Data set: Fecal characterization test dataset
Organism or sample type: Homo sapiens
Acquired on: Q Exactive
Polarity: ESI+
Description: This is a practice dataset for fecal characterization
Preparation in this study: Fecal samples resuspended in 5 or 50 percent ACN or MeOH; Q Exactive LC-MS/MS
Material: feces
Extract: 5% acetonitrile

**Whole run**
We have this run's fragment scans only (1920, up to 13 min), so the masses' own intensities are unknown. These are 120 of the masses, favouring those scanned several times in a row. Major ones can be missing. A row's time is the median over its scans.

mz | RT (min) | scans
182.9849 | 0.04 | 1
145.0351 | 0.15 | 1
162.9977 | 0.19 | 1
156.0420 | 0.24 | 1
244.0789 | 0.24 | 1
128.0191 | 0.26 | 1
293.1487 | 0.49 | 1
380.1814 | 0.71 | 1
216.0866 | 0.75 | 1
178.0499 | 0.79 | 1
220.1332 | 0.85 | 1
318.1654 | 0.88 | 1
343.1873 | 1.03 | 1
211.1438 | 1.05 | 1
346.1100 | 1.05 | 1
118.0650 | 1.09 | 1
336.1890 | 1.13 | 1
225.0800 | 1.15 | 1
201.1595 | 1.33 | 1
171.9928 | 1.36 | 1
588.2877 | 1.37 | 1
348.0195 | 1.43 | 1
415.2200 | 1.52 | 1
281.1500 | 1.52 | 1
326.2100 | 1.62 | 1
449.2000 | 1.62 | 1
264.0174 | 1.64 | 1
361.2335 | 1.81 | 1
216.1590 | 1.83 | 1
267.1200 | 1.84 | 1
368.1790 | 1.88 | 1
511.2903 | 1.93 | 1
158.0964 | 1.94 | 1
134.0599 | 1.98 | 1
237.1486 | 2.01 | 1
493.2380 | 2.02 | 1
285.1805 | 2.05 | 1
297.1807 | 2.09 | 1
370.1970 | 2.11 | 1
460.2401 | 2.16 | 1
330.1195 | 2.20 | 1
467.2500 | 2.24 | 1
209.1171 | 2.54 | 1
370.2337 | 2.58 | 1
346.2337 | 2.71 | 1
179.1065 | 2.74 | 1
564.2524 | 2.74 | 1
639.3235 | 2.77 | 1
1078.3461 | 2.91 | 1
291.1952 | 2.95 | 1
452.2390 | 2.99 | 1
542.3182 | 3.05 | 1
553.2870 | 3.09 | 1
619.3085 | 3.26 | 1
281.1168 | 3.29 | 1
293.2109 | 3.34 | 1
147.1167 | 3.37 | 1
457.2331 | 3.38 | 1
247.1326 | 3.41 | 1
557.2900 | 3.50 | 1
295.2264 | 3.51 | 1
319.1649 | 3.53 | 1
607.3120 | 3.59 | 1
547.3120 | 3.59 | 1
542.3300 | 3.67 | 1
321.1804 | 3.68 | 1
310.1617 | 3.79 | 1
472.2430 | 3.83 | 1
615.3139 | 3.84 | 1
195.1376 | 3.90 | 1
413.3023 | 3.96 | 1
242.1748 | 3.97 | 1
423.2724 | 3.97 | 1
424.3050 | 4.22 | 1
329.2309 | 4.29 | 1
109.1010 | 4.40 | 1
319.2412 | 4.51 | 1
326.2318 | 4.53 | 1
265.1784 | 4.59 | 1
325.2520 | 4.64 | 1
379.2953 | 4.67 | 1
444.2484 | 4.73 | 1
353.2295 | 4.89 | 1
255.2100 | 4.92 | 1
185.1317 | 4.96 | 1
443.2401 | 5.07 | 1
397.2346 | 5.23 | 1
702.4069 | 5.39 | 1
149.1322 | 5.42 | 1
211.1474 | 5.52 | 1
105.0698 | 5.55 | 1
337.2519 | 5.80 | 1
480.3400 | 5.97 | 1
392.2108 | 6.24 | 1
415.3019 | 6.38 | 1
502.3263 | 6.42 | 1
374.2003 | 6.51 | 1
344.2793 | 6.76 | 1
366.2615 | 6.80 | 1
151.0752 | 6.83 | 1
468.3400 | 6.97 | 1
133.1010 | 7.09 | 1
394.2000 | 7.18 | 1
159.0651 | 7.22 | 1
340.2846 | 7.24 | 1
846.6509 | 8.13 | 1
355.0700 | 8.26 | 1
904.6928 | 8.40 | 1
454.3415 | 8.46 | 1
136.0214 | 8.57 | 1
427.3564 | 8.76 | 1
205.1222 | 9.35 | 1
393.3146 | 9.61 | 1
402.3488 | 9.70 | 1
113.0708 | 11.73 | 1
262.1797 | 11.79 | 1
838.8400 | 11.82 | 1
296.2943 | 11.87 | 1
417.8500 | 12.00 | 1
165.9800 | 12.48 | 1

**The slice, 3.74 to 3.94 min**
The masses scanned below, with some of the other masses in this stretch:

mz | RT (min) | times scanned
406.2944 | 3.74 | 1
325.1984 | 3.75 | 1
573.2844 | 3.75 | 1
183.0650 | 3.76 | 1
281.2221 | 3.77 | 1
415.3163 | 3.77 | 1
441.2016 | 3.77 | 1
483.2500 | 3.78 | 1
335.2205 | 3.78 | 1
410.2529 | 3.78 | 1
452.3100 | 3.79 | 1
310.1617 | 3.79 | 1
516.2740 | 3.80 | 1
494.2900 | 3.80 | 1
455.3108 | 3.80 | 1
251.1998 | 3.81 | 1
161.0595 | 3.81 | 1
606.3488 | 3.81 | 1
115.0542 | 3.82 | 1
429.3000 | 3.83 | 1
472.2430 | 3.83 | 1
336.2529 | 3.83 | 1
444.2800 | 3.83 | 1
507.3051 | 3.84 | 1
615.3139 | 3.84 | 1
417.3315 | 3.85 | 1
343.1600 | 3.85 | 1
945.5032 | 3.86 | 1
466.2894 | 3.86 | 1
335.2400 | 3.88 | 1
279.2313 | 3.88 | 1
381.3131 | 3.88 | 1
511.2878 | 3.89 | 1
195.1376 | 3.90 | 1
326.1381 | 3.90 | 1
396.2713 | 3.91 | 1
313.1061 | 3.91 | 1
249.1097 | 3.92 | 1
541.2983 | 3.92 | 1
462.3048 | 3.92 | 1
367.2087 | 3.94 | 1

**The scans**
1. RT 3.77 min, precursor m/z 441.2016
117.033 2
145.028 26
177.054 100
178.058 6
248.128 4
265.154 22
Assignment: [M+H]+, C24H28N2O6, C(=Cc1ccc(O)c(OC)c1)C(=O)NCCCCNC(=O)C=Cc1ccc(O)c(OC)c1, Diferuloyl putrescine [level 2] Regioisomers cannot be ruled out by MS2.
Peak assignments:
117.033 C8H5O+
145.028 C9H5O2+
177.054 C10H9O3+ feruloyl acylium
248.128 C14H18NO3+ from *CCCCNC(=O)C=Cc1ccc(O)c(OC)c1
265.154 C14H21N2O3+ from *NCCCCNC(=O)C=Cc1ccc(O)c(OC)c1

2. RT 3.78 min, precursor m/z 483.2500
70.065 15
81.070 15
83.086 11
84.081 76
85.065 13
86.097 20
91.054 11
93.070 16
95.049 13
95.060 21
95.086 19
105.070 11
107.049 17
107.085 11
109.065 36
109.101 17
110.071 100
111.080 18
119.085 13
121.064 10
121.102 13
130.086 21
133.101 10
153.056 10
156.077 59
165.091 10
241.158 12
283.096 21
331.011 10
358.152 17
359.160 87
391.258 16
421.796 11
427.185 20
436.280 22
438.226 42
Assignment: Small ions: 156.077 C6H10N3O2+, 133.101 C10H13+, 130.086 C6H12NO2+, 119.085 C9H11+, 111.080 C7H11O+, 110.071 C5H8N3+, 109.101 C8H13+, 109.065 C7H9O+, 107.085 C8H11+, 105.070 C8H9+, 95.086 C7H11+, 95.060 C5H7N2+, 95.049 C6H7O+, 93.070 C7H9+, 91.054 C7H7+, 86.097 C5H12N+, 85.065 C5H9O+, 84.081 C5H10N+, 83.086 C6H11+, 81.070 C6H9+, 70.065 C4H8N+. No confident formula. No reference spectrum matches.

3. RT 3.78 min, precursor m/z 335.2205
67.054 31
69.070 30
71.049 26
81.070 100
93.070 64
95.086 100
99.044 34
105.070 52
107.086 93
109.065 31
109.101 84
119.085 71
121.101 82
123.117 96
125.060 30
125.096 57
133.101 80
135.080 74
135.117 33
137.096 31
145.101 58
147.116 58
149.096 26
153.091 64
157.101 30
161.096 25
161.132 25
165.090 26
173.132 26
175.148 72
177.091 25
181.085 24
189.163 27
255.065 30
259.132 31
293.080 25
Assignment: Losses from the precursor: C6H10O4 to 189.163. Small ions: 173.132 C13H17+, 161.132 C12H17+, 157.101 C12H13+, 149.096 C10H13O+, 147.116 C11H15+, 145.101 C11H13+, 135.117 C10H15+, 133.101 C10H13+, 125.096 C8H13O+, 125.060 C7H9O2+, 123.117 C9H15+, 121.101 C9H13+, 119.085 C9H11+, 109.101 C8H13+, 109.065 C7H9O+, 107.086 C8H11+, 105.070 C8H9+, 99.044 C5H7O2+, 95.086 C7H11+, 93.070 C7H9+, 81.070 C6H9+, 71.049 C4H7O+, 69.070 C5H9+, 67.054 C5H7+. No confident formula. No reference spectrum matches.

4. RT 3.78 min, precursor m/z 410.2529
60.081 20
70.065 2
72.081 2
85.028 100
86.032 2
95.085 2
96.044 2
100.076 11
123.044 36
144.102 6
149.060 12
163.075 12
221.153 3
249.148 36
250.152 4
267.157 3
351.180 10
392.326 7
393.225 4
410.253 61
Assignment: [M+H]+ of CAR 15:4;O2, C22H35NO6 (rule-based lipid annotation). Only the carbons, unsaturation and extra oxygens of the chain are known.
Peak assignments:
60.081 C3H10N+
85.028 C4H5O2+
100.076 C5H10NO+
123.044 C7H7O2+
144.102 C7H14NO2+
149.060 C9H9O2+
163.075 C10H11O2+
249.148 C15H21O3+ loss of C7H15NO3
351.180 C19H27O6+ loss of C3H9N
410.253 C22H36NO6+ (precursor)

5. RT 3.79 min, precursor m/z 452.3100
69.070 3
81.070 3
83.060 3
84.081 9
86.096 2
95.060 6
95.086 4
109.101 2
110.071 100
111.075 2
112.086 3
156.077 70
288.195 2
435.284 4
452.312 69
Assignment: Ranked ion formulas (unconfirmed): C24H42N3O5+, score 0.66. The first would be C24H41N3O5 as [M+H]+. Under C24H42N3O5+: assigned ions: 156.077 C6H10N3O2+, 110.071 C5H8N3+, 95.060 C5H7N2+, 84.081 C5H10N+. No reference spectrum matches.

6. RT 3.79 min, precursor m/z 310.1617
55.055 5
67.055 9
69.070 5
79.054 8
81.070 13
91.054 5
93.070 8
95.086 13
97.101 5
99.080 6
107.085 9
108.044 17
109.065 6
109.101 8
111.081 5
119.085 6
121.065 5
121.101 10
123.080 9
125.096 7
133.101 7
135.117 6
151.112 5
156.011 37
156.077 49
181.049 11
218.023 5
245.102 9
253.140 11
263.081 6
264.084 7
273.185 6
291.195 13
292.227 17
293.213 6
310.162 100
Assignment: Small ions: 151.112 C10H15O+, 135.117 C10H15+, 133.101 C10H13+, 125.096 C8H13O+, 121.101 C9H13+, 119.085 C9H11+, 111.081 C7H11O+, 109.101 C8H13+, 109.065 C7H9O+, 108.044 C6H6NO+, 107.085 C8H11+, 99.080 C6H11O+, 97.101 C7H13+, 95.086 C7H11+, 93.070 C7H9+, 91.054 C7H7+, 81.070 C6H9+, 79.054 C6H7+, 69.070 C5H9+, 67.055 C5H7+, 55.055 C4H7+. No confident formula. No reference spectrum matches.

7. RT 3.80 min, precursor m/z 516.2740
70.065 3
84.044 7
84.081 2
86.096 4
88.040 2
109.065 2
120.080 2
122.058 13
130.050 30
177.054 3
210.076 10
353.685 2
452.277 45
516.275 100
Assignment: Small ions: 130.050 C5H8NO3+, 86.096 C5H12N+, 84.081 C5H10N+, 84.044 C4H6NO+, 70.065 C4H8N+. No confident formula. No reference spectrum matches.

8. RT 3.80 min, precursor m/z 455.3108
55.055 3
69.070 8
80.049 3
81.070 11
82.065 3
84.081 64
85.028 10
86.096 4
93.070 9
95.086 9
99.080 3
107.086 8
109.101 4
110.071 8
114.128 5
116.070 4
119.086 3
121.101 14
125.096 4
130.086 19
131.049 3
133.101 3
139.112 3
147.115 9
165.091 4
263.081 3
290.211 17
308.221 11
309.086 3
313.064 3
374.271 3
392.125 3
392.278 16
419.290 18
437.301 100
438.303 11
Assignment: C24H43N2O6+; most likely C24H42N2O6 as [M+H]+. No structure assigned. (p = 0.71).
Peak assignments:
69.070 C5H9+
81.070 C6H9+
84.081 C5H10N+
85.028 C4H5O2+
86.096 C5H12N+
93.070 C7H9+
95.086 C7H11+
107.086 C8H11+
109.101 C8H13+
114.128 C7H16N+
121.101 C9H13+
130.086 C6H12NO2+
165.091 C10H13O2+
290.211 C18H28NO2+ loss of C6H15NO4
308.221 C18H30NO3+ loss of C6H13NO3
392.278 C23H38NO4+ loss of CH5NO2
419.290 C24H39N2O4+ loss of 2 H2O
437.301 C24H41N2O5+ loss of H2O

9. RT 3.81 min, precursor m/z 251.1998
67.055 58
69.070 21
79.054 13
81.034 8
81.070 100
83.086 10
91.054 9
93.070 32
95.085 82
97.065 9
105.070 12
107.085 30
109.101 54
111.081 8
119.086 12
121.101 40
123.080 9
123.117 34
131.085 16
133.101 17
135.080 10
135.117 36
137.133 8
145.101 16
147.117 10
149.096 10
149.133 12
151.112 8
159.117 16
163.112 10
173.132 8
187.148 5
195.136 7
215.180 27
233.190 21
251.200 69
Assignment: Ion formula C16H27O2+; adduct and structure open. (p = 1.00). Likely class: Fatty Acyls.
Peak assignments:
67.055 C5H7+ loss of C11H20O2
69.070 C5H9+ loss of C11H18O2
79.054 C6H7+ loss of C10H20O2
81.034 C5H5O+ loss of C11H22O
81.070 C6H9+ loss of C10H18O2
83.086 C6H11+ loss of C10H16O2
91.054 C7H7+ loss of C9H20O2
93.070 C7H9+ loss of C9H18O2
95.085 C7H11+ loss of C9H16O2
97.065 C6H9O+ loss of C10H18O
105.070 C8H9+ loss of C8H18O2
107.085 C8H11+ loss of C8H16O2
109.101 C8H13+ loss of C8H14O2
111.081 C7H11O+ loss of C9H16O
119.086 C9H11+ loss of C7H16O2
121.101 C9H13+ loss of C7H14O2
123.080 C8H11O+ loss of C8H16O
123.117 C9H15+ loss of C7H12O2
131.085 C10H11+
133.101 C10H13+ loss of C6H14O2
135.080 C9H11O+ loss of C7H16O
135.117 C10H15+ loss of C6H12O2
137.133 C10H17+ loss of C6H10O2
147.117 C11H15+ loss of C5H12O2
149.096 C10H13O+ loss of C6H14O
149.133 C11H17+ loss of C5H10O2
151.112 C10H15O+ loss of C6H12O
163.112 C11H15O+ loss of C5H12O
173.132 C13H17+
187.148 C14H19+
215.180 C16H23+ loss of 2 H2O
233.190 C16H25O+ loss of H2O
251.200 C16H27O2+ (precursor)

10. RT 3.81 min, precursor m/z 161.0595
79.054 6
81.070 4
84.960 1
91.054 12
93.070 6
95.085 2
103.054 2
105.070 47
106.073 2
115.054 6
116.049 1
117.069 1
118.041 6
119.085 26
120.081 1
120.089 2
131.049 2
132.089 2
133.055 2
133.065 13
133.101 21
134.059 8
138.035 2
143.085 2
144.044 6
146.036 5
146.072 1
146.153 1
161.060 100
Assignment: Ion formula C10H9O2+; adduct and structure open. (p = 1.00).
Peak assignments:
79.054 C6H7+ loss of C4H2O2
91.054 C7H7+ loss of C3H2O2
103.054 C8H7+ loss of C2H2O2
105.070 C8H9+ loss of C2O2
115.054 C9H7+ loss of CH2O2
118.041 C8H6O+•
133.065 C9H9O+ loss of CO
146.036 C9H6O2+•
161.060 C10H9O2+ (precursor)
Structure candidates, most likely first:
2-Methoxycinnamic acid, COc1ccccc1C=CC(=O)O as [M+H-H2O]+ 35%
6-Methylcoumarin, Cc1ccc2oc(=O)ccc2c1 as [M+H]+ 3%
other 62%

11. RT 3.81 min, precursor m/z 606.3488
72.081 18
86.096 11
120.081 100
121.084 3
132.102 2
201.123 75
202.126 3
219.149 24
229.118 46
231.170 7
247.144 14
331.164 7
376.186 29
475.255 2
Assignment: C30H48N5O8+; most likely C30H47N5O8 as [M+H]+. No structure assigned. (p = 0.99). Likely class: Carboxylic acids and derivatives.
Peak assignments:
72.081 C4H10N+
86.096 C5H12N+
120.081 C8H10N+
201.123 C9H17N2O3+
219.149 C13H19N2O+
229.118 C10H17N2O4+
231.170 C11H23N2O3+
247.144 C14H19N2O2+
376.186 C19H26N3O5+

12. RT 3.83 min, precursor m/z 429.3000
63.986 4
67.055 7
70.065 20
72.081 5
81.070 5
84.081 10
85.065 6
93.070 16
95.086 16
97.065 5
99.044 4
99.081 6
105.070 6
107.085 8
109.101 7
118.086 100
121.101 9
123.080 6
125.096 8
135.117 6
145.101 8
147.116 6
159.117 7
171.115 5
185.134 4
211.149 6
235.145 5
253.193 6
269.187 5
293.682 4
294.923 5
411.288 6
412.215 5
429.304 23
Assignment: Small ions: 159.117 C12H15+, 145.101 C11H13+, 135.117 C10H15+, 123.080 C8H11O+, 121.101 C9H13+, 118.086 C5H12NO2+, 109.101 C8H13+, 107.085 C8H11+, 105.070 C8H9+, 99.081 C6H11O+, 97.065 C6H9O+, 95.086 C7H11+, 93.070 C7H9+, 85.065 C5H9O+, 84.081 C5H10N+, 81.070 C6H9+, 70.065 C4H8N+, 67.055 C5H7+. No confident formula. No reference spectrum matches.

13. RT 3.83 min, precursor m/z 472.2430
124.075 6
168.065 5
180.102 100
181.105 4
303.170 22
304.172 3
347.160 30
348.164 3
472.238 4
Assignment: Small ions: 124.075 C7H10NO+. Ranked ion formulas (unconfirmed): C25H34N3O6+, score 0.35. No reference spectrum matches.

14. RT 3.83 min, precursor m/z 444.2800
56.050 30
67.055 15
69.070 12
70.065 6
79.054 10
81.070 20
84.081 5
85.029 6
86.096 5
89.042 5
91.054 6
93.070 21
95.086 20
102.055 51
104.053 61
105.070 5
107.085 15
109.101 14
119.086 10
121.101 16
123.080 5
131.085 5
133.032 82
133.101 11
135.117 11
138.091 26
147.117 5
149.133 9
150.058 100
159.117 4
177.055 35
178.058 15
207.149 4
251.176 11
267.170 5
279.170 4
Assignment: Small ions: 149.133 C11H17+, 135.117 C10H15+, 133.101 C10H13+, 131.085 C10H11+, 121.101 C9H13+, 119.086 C9H11+, 109.101 C8H13+, 107.085 C8H11+, 105.070 C8H9+, 102.055 C4H8NO2+, 95.086 C7H11+, 93.070 C7H9+, 91.054 C7H7+, 86.096 C5H12N+, 85.029 C4H5O2+, 81.070 C6H9+, 79.054 C6H7+, 70.065 C4H8N+, 69.070 C5H9+, 67.055 C5H7+, 56.050 C3H6N+. No confident formula. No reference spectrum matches.

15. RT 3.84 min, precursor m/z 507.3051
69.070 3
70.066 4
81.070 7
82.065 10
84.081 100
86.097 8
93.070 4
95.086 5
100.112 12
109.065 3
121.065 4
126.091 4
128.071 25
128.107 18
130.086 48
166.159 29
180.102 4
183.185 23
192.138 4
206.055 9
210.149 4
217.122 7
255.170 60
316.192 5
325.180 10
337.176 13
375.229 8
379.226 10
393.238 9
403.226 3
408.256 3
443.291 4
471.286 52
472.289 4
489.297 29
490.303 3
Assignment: Losses from the precursor: H2O to 489.297, 2 H2O to 471.286. Ranked ion formulas (unconfirmed): C27H43N2O7+, score 0.82. The first would be C27H42N2O7 as [M+H]+. Under C27H43N2O7+: assigned product ions: 489.297 C27H41N2O6+, 471.286 C27H39N2O5+, 393.238 C21H33N2O5+, 379.226 C25H31O3+, 375.229 C21H31N2O4+, 337.176 C17H25N2O5+, 316.192 C19H26NO3+, 255.170 C13H23N2O3+, 217.122 C14H17O2+, 183.185 C11H23N2+, 180.102 C10H14NO2+, 166.159 C11H20N+, 130.086 C6H12NO2+, 128.107 C7H14NO+, 128.071 C6H10NO2+, 121.065 C8H9O+, 100.112 C6H14N+, 95.086 C7H11+, 86.097 C5H12N+, 84.081 C5H10N+, 82.065 C5H8N+, 81.070 C6H9+. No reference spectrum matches.

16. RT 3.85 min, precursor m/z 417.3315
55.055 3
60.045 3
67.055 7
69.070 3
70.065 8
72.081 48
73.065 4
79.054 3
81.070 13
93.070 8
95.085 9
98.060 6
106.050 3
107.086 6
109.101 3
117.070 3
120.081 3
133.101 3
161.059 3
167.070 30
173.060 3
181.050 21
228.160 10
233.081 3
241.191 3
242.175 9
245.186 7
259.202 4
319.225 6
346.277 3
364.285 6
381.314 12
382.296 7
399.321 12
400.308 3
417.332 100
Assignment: Ion formula C22H45N2O5+; adduct and structure open. (p = 0.99).
Peak assignments:
55.055 C4H7+
60.045 C2H6NO+
67.055 C5H7+
69.070 C5H9+
70.065 C4H8N+
72.081 C4H10N+
73.065 C4H9O+
79.054 C6H7+
81.070 C6H9+
93.070 C7H9+
95.085 C7H11+
98.060 C5H8NO+
106.050 C3H8NO3+
107.086 C8H11+
109.101 C8H13+
117.070 C9H9+
120.081 C8H10N+
133.101 C10H13+
161.059 C10H9O2+
167.070 C9H11O3+
173.060 C11H9O2+
181.050 C9H9O4+
228.160 C12H22NO3+ loss of C10H23NO2
241.191 C13H25N2O2+ loss of C9H20O3
242.175 C13H24NO3+ loss of C9H21NO2
245.186 C12H25N2O3+ loss of C10H20O2
259.202 C13H27N2O3+ loss of C9H18O2
364.285 C22H38NO3+ loss of 2 H2O + NH3
382.296 C22H40NO4+ loss of H2O + NH3
399.321 C22H43N2O4+ loss of H2O
417.332 C22H45N2O5+ (precursor)

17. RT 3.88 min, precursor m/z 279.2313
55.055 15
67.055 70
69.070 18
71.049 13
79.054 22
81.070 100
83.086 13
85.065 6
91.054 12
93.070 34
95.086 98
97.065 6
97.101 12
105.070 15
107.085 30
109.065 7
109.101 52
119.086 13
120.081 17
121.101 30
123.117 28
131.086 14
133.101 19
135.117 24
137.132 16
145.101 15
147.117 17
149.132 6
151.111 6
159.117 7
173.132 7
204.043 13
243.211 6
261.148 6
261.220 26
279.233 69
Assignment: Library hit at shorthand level: FA 18:3 | C18H30O2 | [M+H]+. Class: fatty acid.
Peak assignments:
55.055 C4H7+
67.055 C5H7+
69.070 C5H9+
79.054 C6H7+
81.070 C6H9+ loss of C12H22O2
83.086 C6H11+ loss of C12H20O2
91.054 C7H7+ loss of C11H24O2
93.070 C7H9+ loss of C11H22O2
95.086 C7H11+ loss of C11H20O2
97.065 C6H9O+ loss of C12H22O
97.101 C7H13+ loss of C11H18O2
105.070 C8H9+ loss of C10H22O2
107.085 C8H11+ loss of C10H20O2
109.065 C7H9O+ loss of C11H22O
109.101 C8H13+ loss of C10H18O2
119.086 C9H11+ loss of C9H20O2
121.101 C9H13+ loss of C9H18O2
123.117 C9H15+ loss of C9H16O2
131.086 C10H11+
133.101 C10H13+ loss of C8H18O2
135.117 C10H15+ loss of C8H16O2
137.132 C10H17+ loss of C8H14O2
145.101 C11H13+
147.117 C11H15+ loss of C7H16O2
149.132 C11H17+ loss of C7H14O2
243.211 C18H27+ loss of 2 H2O
279.233 C18H31O2+ (precursor)

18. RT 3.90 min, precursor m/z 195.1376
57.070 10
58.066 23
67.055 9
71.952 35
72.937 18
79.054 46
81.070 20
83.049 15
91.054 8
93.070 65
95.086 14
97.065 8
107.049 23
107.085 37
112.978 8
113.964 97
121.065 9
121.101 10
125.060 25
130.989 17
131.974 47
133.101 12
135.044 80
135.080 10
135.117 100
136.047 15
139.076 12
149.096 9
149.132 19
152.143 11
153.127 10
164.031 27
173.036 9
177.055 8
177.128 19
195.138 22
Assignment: Ion formula C12H19O2+; adduct and structure open. Possibly formed in the source. (p = 1.00).
Peak assignments:
57.070 C4H9+ loss of C8H10O2
67.055 C5H7+ loss of C7H12O2
79.054 C6H7+ loss of C6H12O2
81.070 C6H9+ loss of C6H10O2
83.049 C5H7O+ loss of C7H12O
91.054 C7H7+ loss of C5H12O2
93.070 C7H9+ loss of C5H10O2
95.086 C7H11+ loss of C5H8O2
97.065 C6H9O+ loss of C6H10O
107.049 C7H7O+ loss of C5H12O
107.085 C8H11+ loss of C4H8O2
121.065 C8H9O+ loss of C4H10O
121.101 C9H13+ loss of C3H6O2
125.060 C7H9O2+ loss of C5H10
133.101 C10H13+ loss of C2H6O2
135.080 C9H11O+ loss of C3H8O
135.117 C10H15+ loss of C2H4O2
139.076 C8H11O2+ loss of C4H8
149.096 C10H13O+ loss of C2H6O
149.132 C11H17+ loss of CH2O2
153.127 C10H17O+ loss of C2H2O
177.128 C12H17O+ loss of H2O
195.138 C12H19O2+ (precursor)

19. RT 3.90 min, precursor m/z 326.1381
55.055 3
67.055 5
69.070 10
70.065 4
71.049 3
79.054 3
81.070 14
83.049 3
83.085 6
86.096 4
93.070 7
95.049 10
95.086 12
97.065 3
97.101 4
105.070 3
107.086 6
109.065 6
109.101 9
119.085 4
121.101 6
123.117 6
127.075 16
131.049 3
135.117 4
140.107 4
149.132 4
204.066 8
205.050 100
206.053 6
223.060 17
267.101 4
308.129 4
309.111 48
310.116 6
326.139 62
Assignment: Ion formula C19H20NO4+; adduct and structure open. (p = 0.99).
Peak assignments:
67.055 C5H7+
69.070 C5H9+
70.065 C4H8N+
81.070 C6H9+
83.085 C6H11+
86.096 C5H12N+
93.070 C7H9+
95.049 C6H7O+
95.086 C7H11+
97.101 C7H13+
107.086 C8H11+
109.065 C7H9O+
109.101 C8H13+
121.101 C9H13+
123.117 C9H15+
127.075 C7H11O2+ loss of C12H9NO2
135.117 C10H15+ loss of C9H5NO4
140.107 C8H14NO+ loss of C11H6O3
204.066 C11H10NO3+ loss of C8H10O
205.050 C11H9O4+ loss of C8H11N
309.111 C19H17O4+ loss of NH3
326.139 C19H20NO4+ (precursor)

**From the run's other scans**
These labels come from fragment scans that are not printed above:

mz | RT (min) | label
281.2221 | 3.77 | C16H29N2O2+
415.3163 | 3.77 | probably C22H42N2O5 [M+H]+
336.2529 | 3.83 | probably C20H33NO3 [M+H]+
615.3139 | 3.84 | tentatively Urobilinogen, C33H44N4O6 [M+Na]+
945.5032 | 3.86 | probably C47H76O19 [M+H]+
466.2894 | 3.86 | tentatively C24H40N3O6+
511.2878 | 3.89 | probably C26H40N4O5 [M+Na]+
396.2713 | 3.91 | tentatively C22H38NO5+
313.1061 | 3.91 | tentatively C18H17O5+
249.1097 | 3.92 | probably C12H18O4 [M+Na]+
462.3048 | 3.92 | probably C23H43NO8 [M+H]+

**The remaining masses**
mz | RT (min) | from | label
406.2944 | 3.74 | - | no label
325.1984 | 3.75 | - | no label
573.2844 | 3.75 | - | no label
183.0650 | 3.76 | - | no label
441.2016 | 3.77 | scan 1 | putatively Diferuloyl putrescine, C24H28N2O6 [M+H]+
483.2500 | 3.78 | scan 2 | no label
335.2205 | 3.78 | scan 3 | no label
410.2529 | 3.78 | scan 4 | CAR 15:4;O2, C22H35NO6 [M+H]+
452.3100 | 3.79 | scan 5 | no label
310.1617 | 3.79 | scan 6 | no label
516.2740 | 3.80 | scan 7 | no label
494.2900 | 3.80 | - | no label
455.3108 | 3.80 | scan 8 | probably C24H42N2O6 [M+H]+
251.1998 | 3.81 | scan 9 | C16H27O2+
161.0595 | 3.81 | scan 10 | C10H9O2+
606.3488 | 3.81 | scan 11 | probably C30H47N5O8 [M+H]+
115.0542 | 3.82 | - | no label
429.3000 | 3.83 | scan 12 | no label
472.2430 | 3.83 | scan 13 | no label
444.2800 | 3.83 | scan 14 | no label
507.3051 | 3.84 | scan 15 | no label
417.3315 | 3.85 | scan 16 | C22H45N2O5+
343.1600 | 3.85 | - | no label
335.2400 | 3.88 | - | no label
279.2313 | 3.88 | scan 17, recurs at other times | putatively FA 18:3, C18H30O2 [M+H]+ (perhaps background, or a peak's tail)
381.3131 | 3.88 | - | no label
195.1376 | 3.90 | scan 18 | C12H19O2+
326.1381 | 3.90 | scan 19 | C19H20NO4+
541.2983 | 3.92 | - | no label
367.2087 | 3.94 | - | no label